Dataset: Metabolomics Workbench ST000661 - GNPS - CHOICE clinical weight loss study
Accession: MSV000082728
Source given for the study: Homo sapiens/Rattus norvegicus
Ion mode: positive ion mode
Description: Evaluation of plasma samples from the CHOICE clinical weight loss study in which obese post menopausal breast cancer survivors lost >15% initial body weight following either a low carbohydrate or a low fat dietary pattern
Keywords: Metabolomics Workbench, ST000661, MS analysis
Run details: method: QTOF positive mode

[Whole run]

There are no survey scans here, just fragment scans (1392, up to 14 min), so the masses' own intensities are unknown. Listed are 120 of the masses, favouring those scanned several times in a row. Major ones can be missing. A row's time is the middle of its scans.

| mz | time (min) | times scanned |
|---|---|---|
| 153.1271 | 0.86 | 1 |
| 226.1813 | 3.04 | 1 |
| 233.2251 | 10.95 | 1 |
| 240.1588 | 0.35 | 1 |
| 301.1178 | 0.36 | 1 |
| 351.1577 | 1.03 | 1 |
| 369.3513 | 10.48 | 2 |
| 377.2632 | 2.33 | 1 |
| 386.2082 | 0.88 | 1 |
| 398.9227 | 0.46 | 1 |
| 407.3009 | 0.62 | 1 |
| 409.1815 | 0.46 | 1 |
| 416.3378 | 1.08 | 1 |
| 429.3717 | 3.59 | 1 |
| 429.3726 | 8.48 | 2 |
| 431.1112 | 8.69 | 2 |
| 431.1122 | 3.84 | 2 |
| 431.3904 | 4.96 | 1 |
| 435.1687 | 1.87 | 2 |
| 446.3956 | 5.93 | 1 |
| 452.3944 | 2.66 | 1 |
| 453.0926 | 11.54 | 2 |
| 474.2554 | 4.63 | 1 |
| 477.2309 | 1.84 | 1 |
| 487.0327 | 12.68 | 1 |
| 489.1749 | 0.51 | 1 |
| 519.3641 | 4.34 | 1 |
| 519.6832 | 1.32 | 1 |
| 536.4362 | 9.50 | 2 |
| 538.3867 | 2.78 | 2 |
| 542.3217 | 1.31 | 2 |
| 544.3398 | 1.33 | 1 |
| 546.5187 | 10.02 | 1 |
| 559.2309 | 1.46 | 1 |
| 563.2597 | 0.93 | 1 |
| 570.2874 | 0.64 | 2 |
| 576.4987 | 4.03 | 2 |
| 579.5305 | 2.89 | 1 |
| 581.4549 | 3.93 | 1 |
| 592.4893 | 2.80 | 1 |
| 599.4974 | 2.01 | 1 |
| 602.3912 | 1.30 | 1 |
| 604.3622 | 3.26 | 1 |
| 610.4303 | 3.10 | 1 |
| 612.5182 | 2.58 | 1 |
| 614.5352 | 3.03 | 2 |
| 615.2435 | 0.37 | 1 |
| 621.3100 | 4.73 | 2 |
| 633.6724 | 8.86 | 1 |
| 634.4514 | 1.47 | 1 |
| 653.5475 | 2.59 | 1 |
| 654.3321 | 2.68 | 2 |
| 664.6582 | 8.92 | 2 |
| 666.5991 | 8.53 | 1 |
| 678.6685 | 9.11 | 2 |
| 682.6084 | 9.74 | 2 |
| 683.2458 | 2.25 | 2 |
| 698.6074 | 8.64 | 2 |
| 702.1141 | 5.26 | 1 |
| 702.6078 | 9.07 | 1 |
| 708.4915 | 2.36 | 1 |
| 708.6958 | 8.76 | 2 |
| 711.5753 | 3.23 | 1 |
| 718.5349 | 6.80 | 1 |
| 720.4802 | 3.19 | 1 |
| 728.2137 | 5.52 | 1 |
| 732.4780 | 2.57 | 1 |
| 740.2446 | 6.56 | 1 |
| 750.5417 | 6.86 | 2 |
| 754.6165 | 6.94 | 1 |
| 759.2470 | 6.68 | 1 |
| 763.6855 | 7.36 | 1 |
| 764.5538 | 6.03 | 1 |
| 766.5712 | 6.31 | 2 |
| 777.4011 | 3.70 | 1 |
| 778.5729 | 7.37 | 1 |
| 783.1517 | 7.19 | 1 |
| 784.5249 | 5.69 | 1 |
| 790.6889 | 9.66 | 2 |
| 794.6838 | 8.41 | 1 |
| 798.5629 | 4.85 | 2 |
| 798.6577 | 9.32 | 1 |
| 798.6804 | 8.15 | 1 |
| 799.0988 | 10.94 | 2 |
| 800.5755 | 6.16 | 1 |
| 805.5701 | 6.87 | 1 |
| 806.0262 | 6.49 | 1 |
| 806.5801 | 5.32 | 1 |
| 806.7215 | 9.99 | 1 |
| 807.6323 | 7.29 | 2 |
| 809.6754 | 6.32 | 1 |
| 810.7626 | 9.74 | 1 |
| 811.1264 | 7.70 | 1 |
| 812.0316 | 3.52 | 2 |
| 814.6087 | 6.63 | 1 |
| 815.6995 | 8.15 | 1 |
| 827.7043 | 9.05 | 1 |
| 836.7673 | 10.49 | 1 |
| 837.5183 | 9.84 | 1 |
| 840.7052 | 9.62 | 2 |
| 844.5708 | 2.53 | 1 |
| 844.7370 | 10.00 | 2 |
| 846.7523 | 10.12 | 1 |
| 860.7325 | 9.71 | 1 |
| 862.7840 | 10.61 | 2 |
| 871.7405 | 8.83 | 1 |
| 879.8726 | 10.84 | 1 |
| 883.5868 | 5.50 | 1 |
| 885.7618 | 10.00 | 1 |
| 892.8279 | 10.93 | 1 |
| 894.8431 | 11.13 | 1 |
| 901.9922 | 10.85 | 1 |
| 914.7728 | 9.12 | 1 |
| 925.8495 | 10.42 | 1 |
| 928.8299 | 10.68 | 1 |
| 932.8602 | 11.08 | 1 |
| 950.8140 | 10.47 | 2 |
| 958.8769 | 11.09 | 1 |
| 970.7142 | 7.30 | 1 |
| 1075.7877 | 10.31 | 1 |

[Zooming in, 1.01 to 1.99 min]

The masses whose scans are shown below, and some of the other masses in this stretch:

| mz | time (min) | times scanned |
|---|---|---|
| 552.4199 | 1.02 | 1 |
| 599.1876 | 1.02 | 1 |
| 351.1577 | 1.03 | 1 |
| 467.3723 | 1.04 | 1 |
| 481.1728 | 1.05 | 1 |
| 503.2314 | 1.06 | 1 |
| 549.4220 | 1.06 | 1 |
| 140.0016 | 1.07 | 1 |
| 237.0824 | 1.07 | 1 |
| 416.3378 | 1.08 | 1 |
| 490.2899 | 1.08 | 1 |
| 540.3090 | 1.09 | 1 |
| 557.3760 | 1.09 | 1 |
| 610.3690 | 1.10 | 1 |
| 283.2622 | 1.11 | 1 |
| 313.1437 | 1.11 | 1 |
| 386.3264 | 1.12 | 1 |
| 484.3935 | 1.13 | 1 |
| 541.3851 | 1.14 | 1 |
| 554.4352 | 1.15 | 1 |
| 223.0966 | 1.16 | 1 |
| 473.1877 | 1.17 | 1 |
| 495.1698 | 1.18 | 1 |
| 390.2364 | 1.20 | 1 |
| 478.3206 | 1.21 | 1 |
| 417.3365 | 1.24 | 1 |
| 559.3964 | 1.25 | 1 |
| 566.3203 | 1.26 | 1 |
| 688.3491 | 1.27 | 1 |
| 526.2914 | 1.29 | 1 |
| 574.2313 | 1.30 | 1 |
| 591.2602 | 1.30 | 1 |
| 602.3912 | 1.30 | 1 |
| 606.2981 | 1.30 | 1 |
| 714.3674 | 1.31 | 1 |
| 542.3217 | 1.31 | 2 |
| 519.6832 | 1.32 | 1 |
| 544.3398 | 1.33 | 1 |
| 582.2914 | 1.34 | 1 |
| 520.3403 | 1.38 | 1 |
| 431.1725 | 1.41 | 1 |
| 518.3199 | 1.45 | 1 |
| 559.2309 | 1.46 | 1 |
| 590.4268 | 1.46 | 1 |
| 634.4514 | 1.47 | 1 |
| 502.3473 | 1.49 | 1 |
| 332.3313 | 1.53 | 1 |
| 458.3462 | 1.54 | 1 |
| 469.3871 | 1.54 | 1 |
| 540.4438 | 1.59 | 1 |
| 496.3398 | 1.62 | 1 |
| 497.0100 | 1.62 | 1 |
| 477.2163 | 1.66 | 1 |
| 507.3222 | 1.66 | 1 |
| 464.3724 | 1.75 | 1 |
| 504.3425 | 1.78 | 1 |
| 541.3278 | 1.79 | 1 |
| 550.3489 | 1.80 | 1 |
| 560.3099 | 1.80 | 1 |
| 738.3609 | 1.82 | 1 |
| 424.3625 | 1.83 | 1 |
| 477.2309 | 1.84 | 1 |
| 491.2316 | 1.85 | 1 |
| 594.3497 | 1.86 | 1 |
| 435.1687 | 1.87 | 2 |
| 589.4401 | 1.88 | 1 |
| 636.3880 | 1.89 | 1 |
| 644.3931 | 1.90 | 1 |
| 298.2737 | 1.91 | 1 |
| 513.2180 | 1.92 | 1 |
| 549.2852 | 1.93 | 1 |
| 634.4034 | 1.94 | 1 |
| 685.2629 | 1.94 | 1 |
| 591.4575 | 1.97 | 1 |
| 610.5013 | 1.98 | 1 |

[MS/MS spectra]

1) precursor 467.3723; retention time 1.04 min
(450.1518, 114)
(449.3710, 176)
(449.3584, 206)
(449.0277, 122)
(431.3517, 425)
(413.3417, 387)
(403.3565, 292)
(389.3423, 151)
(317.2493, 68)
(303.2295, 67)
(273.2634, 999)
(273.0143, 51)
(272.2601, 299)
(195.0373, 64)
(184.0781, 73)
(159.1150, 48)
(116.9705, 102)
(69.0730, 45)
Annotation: Ion formula probably C28H51O5+. This scan alone may not settle the call.

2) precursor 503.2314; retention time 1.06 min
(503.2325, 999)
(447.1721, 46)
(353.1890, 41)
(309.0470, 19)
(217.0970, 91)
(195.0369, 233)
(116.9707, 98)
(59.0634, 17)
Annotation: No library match. Ranked ion formulas (unconfirmed): C29H37NaO4P+, score 0.12. Precursor loses C4H8 to 447.1721.

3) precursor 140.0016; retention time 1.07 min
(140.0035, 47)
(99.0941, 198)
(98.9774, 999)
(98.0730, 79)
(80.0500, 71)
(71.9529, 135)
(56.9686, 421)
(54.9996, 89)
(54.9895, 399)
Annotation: Reads as inorganic or metal-containing ion. Confidence 0.80.

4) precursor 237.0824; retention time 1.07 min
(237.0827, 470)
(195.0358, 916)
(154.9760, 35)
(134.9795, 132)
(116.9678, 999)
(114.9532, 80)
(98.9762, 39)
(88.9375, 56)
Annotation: Reads as inorganic or metal-containing ion. Confidence 0.93.

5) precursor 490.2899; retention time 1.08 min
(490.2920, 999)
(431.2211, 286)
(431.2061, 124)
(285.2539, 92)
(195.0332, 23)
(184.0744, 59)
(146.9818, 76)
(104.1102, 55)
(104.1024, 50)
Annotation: Composition C22H46NNaO7P+; not identified further.

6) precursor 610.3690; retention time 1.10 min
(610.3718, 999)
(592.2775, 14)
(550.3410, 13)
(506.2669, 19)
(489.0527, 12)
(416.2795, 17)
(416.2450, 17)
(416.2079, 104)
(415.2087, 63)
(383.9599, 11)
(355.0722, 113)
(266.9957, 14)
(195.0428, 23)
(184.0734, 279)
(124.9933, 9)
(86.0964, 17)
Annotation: Ion formula probably C29H57NO10P+. Confidence 0.64.
Peak assignments:
m/z 86.0964 C5H12N+
m/z 184.0734 C5H15NO4P+
m/z 195.0428 C6H12O5P+
m/z 415.2087 C17H36O9P+
m/z 416.2795 C18H43NO7P+
m/z 610.3718 precursor

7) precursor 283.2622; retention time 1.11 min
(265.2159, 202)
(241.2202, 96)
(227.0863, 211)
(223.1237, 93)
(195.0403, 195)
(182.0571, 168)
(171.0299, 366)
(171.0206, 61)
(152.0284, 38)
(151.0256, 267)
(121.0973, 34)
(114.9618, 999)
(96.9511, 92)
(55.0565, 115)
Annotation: Ion formula probably C18H35O2+. This scan alone may not settle the call. Much of the strong signal is not assigned to this ion.

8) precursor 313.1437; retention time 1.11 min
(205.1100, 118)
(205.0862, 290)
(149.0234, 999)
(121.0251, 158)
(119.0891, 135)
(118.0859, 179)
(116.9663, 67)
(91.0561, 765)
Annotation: Composition C19H21O4+; not identified further. This scan alone may not settle the call.

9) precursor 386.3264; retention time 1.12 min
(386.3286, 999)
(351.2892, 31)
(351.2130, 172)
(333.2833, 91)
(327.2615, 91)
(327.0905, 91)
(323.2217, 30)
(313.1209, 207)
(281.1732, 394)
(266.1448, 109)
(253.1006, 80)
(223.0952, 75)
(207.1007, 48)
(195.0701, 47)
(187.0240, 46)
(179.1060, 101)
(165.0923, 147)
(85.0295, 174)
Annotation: Ion formula probably C22H44NO4+. This scan alone may not settle the call.

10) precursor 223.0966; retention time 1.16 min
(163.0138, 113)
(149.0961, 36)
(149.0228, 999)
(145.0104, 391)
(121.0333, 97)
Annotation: C12H15O4+; most likely C12H14O4 as [M+H]+. No structure assigned. Confidence 0.91. Class: Benzene and substituted derivatives. This scan alone may not settle the call.
Possible structures for C12H14O4 [M+H]+ (probability):
Diethyl phthalate, CCOC(=O)c1ccccc1C(=O)OCC 0.12
Monobutyl phthalate, CCCCOC(=O)c1ccccc1C(=O)O 0.11
other 0.77
Peak assignments:
m/z 149.0228 C8H5O3+ (loss of C4H10O)

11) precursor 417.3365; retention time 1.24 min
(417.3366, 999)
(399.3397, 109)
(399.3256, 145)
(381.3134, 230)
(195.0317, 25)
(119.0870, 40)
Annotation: Ion formula probably C27H45O3+.

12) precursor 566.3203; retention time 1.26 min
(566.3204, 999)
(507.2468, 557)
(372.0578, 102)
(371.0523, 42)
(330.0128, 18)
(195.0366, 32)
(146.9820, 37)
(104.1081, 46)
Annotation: C28H50NNaO7P+; most likely C28H50NO7P as [M+Na]+. No structure assigned. Confidence 0.97.
Peak assignments:
m/z 146.9820 C2H5NaO4P+
m/z 507.2468 C25H41NaO7P+ (loss of C3H9N)
m/z 566.3204 precursor

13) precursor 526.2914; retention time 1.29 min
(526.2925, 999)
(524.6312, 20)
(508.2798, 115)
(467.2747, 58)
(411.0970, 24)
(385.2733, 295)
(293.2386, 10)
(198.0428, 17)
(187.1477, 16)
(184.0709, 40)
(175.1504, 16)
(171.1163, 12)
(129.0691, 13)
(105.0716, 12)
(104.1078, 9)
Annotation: Composition C27H45NO7P+; not identified further. Confidence 0.97. Class: Glycerophospholipids. This scan alone may not settle the call.
Peak assignments:
m/z 129.0691 C10H9+
m/z 187.1477 C14H19+
m/z 385.2733 C25H37O3+
m/z 526.2925 precursor

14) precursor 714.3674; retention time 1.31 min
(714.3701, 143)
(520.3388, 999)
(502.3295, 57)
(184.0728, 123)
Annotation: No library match. Ranked ion formulas (unconfirmed): C35H56NO14+, score 0.25.

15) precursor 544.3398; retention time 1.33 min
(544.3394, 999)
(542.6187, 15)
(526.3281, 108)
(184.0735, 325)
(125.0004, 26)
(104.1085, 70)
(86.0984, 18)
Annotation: Comes out with scan 12, and the two masses fit one molecule, C28H50NO7P, as [M+Na]+ there and [M+H]+ here. lysophosphatidylcholine; LPC 20:4; C28H50NO7P; [M+H]+.
Peak assignments:
m/z 125.0004 C2H6O4P+
m/z 184.0735 C5H15NO4P+
m/z 526.3281 C28H49NO6P+ (loss of H2O)
m/z 544.3394 precursor

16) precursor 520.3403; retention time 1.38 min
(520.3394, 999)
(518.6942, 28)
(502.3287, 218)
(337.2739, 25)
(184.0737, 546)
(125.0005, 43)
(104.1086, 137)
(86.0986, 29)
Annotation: LPC 18:2, C26H50NO7P, [M+H]+; lysophosphatidylcholine by its class-specific fragments. Double-bond position and branching are not determined.
Peak assignments:
m/z 125.0005 C2H6O4P+
m/z 184.0737 C5H15NO4P+
m/z 337.2739 C21H37O3+
m/z 502.3287 C26H49NO6P+ (loss of H2O)
m/z 520.3394 precursor

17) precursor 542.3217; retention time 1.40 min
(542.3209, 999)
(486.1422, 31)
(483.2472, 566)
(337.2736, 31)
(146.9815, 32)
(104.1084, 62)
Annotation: Elutes with scan 16, and the two masses fit one molecule, C26H50NO7P, as [M+H]+ there and [M+Na]+ here. So this ion is probably C26H50NNaO7P+.
Peak assignments:
m/z 146.9815 C2H5NaO4P+
m/z 483.2472 C23H41NaO7P+ (loss of C3H9N)
m/z 542.3209 precursor

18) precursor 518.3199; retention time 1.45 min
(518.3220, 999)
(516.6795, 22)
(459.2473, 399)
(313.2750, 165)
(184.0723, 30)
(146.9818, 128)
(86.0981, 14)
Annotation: Tentatively the lipid LPC 16:0 (C24H50NO7P, [M+Na]+). Confidence 0.63.
Peak assignments:
m/z 146.9818 C2H5NaO4P+
m/z 313.2750 C19H37O3+
m/z 459.2473 C21H41NaO7P+ (loss of C3H9N)
m/z 518.3220 precursor

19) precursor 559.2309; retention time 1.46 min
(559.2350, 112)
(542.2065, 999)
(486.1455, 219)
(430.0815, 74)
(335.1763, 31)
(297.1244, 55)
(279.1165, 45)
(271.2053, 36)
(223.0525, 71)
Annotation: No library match. Ranked ion formulas (unconfirmed): C25H39N2O10S+, score 0.27; C32H32N4NaO4+, score 0.11; C28H36ClN4O6+, score 0.10. Precursor loses NH3 to 542.2065.

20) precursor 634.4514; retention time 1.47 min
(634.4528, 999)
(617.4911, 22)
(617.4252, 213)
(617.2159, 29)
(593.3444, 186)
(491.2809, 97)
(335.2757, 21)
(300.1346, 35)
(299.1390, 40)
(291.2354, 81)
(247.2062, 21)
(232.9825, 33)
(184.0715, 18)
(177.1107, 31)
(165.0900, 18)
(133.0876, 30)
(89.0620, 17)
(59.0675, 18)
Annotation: Composition C33H64NO10+; not identified further. This scan alone may not settle the call.

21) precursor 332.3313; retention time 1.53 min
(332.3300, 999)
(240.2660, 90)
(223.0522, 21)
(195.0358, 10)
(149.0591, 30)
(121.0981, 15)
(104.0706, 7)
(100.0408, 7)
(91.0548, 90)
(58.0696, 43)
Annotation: Ion formula probably C23H42N+. This scan alone may not settle the call.

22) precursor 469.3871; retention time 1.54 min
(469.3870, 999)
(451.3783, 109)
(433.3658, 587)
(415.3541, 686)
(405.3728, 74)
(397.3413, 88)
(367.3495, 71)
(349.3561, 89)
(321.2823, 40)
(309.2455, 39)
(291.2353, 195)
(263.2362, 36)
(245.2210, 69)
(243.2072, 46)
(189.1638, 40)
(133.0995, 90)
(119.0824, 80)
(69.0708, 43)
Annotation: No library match. Formula: undetermined. Precursor loses H2O to 451.3783, CH2O2 + H2O to 405.3728. Fragments with one fitting formula: 69.0708 C5H9+.

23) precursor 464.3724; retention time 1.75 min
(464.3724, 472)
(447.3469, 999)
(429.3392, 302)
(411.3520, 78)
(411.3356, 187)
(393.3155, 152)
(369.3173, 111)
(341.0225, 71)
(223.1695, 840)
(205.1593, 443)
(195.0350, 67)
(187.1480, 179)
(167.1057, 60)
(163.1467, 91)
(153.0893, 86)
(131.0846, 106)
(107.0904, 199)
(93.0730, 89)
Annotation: Ion formula probably C28H50NO4+. Confidence 0.81.
Peak assignments:
m/z 187.1480 C14H19+
m/z 205.1593 C14H21O+
m/z 223.1695 C14H23O2+
m/z 369.3173 C26H41O+
m/z 393.3155 C28H41O+
m/z 429.3392 C28H45O3+ (loss of H2O + NH3)
m/z 447.3469 C28H47O4+ (loss of NH3)
m/z 464.3724 precursor

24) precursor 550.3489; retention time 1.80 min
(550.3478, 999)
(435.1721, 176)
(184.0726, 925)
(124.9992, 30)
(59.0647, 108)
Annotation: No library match. Ranked ion formulas (unconfirmed): C27H53NO8P+, score 0.45.

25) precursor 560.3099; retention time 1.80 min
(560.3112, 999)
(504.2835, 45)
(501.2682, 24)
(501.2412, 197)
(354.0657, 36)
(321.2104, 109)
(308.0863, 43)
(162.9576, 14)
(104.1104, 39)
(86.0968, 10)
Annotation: Likely the lipid LPC 18:1 (C26H52NO7P, [M+K]+). This scan alone may not settle the call. Confidence 0.71.
Peak assignments:
m/z 86.0968 C5H12N+
m/z 501.2412 C23H43KO7P+ (loss of C3H9N)
m/z 504.2835 C23H48KNO6P+ (loss of C3H4O)
m/z 560.3112 precursor

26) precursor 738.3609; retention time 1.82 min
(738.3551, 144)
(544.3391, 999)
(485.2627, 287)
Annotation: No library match. Ranked ion formulas (unconfirmed): C44H52NO9+, score 0.21.

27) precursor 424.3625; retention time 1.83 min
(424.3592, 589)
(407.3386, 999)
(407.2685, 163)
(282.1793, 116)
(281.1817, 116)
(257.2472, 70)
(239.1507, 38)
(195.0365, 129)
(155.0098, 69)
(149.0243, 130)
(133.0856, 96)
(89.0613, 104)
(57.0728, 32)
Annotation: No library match. Formula: undetermined. Precursor loses NH3 to 407.3386.

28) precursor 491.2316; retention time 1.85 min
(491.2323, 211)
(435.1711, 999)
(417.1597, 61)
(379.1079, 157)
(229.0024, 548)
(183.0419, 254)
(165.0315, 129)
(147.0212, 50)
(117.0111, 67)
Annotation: Ion formula probably C23H41O7P2+. Confidence 0.59.
Peak assignments:
m/z 147.0212 C5H8O3P+
m/z 165.0315 C5H10O4P+
m/z 229.0024 C5H11O6P2+
m/z 379.1079 C15H25O7P2+
m/z 417.1597 C19H31O6P2+ (loss of C4H10O)
m/z 435.1711 C19H33O7P2+ (loss of C4H8)
m/z 491.2323 precursor

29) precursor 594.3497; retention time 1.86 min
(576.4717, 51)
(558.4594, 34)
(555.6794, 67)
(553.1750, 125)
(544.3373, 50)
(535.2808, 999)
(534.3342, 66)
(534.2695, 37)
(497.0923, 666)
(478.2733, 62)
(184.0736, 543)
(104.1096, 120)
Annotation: Likely the lipid LPC 22:4 (C30H54NO7P, [M+Na]+). This scan alone may not settle the call. Confidence 0.83.
Peak assignments:
m/z 535.2808 C27H45NaO7P+ (loss of C3H9N)
m/z 544.3373 C26H52NNaO7P+ (loss of C4H2)

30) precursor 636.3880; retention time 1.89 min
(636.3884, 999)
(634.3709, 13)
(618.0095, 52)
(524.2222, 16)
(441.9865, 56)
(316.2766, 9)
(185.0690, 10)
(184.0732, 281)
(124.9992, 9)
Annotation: C31H59NO10P+; most likely C31H58NO10P as [M+H]+. No structure assigned. Confidence 0.79. Class: Glycerophospholipids.
Peak assignments:
m/z 184.0732 C5H15NO4P+
m/z 636.3884 precursor

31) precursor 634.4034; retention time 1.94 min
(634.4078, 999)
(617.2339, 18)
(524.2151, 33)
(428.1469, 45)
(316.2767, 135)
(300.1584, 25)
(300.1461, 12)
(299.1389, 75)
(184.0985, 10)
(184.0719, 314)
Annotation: Ion formula probably C32H61NO9P+. This scan alone may not settle the call.

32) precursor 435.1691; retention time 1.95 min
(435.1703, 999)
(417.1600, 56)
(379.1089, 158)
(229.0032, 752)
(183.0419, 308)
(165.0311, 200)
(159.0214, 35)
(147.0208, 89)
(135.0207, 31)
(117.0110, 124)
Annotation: C19H33O7P2+; most likely C19H32O7P2 as [M+H]+. No structure assigned. Confidence 0.95. Class: Benzene and substituted derivatives.
Possible structures for C19H32O7P2 [M+H]+ (probability):
CC(C)(C)c1ccc(OP2OCC(CO)(COP(O)O)CO2)c(C(C)(C)C)c1 (in silico) 0.20
other 0.80
Peak assignments:
m/z 135.0207 C4H8O3P+
m/z 147.0208 C5H8O3P+
m/z 159.0214 C6H8O3P+
m/z 165.0311 C5H10O4P+
m/z 229.0032 C5H11O6P2+
m/z 379.1089 C15H25O7P2+ (loss of C4H8)
m/z 417.1600 C19H31O6P2+ (loss of H2O)
m/z 435.1703 precursor

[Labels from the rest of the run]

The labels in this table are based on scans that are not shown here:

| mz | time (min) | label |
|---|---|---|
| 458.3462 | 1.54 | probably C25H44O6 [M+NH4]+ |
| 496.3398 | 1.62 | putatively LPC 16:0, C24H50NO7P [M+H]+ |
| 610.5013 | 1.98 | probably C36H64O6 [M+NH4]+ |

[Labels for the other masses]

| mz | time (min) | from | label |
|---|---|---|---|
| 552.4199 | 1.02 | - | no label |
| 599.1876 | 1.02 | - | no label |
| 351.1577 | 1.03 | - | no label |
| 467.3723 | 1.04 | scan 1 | tentatively C28H51O5+ |
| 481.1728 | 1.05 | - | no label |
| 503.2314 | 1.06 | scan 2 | no label |
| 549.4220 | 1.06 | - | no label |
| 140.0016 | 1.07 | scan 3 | probably an inorganic or metal-containing ion |
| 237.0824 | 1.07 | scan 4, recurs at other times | probably an inorganic or metal-containing ion (perhaps background, or a peak's tail) |
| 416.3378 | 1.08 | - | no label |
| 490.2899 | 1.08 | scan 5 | probably C22H46NNaO7P+ |
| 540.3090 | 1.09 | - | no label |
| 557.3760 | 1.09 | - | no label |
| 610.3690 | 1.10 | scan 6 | tentatively C29H57NO10P+ |
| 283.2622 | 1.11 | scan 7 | tentatively C18H35O2+ (the spectrum may be mixed) |
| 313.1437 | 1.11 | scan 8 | probably C19H21O4+ |
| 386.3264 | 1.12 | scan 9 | tentatively C22H44NO4+ |
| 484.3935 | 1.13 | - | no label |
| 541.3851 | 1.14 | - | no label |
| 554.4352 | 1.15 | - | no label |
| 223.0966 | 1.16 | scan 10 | probably C12H14O4 [M+H]+ |
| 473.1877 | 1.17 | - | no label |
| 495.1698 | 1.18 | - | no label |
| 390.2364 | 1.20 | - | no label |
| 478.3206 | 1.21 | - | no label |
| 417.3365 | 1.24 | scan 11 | tentatively C27H45O3+ |
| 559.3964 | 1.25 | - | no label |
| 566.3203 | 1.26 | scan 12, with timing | probably [M+Na]+ of the molecule that gives 544.3398 (LPC 20:4) |
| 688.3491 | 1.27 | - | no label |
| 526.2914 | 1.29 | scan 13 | probably C27H45NO7P+ |
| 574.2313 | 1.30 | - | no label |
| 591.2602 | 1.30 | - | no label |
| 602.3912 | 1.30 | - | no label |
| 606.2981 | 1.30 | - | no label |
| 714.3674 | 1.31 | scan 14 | no label |
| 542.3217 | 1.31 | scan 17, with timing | probably [M+Na]+ of the molecule that gives 520.3403 (LPC 18:2) |
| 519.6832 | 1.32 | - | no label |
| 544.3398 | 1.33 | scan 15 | LPC 20:4, C28H50NO7P [M+H]+ |
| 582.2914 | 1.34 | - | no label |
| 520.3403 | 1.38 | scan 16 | LPC 18:2, C26H50NO7P [M+H]+ |
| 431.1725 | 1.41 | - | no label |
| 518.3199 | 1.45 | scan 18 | tentatively LPC 16:0, C24H50NO7P [M+Na]+ |
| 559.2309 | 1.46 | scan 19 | no label |
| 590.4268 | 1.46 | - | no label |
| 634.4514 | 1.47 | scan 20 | probably C33H64NO10+ |
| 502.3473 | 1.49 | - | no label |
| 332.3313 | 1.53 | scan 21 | tentatively C23H42N+ |
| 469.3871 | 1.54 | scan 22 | no label |
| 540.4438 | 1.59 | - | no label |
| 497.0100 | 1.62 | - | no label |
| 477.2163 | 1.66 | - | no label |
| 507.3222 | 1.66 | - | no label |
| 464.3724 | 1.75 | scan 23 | tentatively C28H50NO4+ |
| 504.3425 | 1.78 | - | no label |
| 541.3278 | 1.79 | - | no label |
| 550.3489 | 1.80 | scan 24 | no label |
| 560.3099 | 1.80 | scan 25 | likely LPC 18:1, C26H52NO7P [M+K]+ |
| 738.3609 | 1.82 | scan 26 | no label |
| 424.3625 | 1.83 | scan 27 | no label |
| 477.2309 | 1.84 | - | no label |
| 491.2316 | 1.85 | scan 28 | tentatively C23H41O7P2+ |
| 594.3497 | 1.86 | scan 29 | likely LPC 22:4, C30H54NO7P [M+Na]+ |
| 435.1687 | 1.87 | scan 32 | probably C19H32O7P2 [M+H]+ |
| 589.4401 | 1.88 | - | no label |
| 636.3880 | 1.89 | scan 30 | probably C31H58NO10P [M+H]+ |
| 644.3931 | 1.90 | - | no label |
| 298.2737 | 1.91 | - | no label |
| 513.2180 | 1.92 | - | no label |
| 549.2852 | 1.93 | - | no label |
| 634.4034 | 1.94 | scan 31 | tentatively C32H61NO9P+ |
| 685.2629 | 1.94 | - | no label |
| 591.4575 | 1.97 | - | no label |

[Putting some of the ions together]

- At 1.33 min, 2 masses probably come from one molecule, LPC 20:4 (C28H50NO7P): 544.3398 [M+H]+ and 566.3203 [M+Na]+.
- At 1.38 min, 2 masses probably come from one molecule, LPC 18:2 (C26H50NO7P): 520.3403 [M+H]+ and 542.3217 [M+Na]+.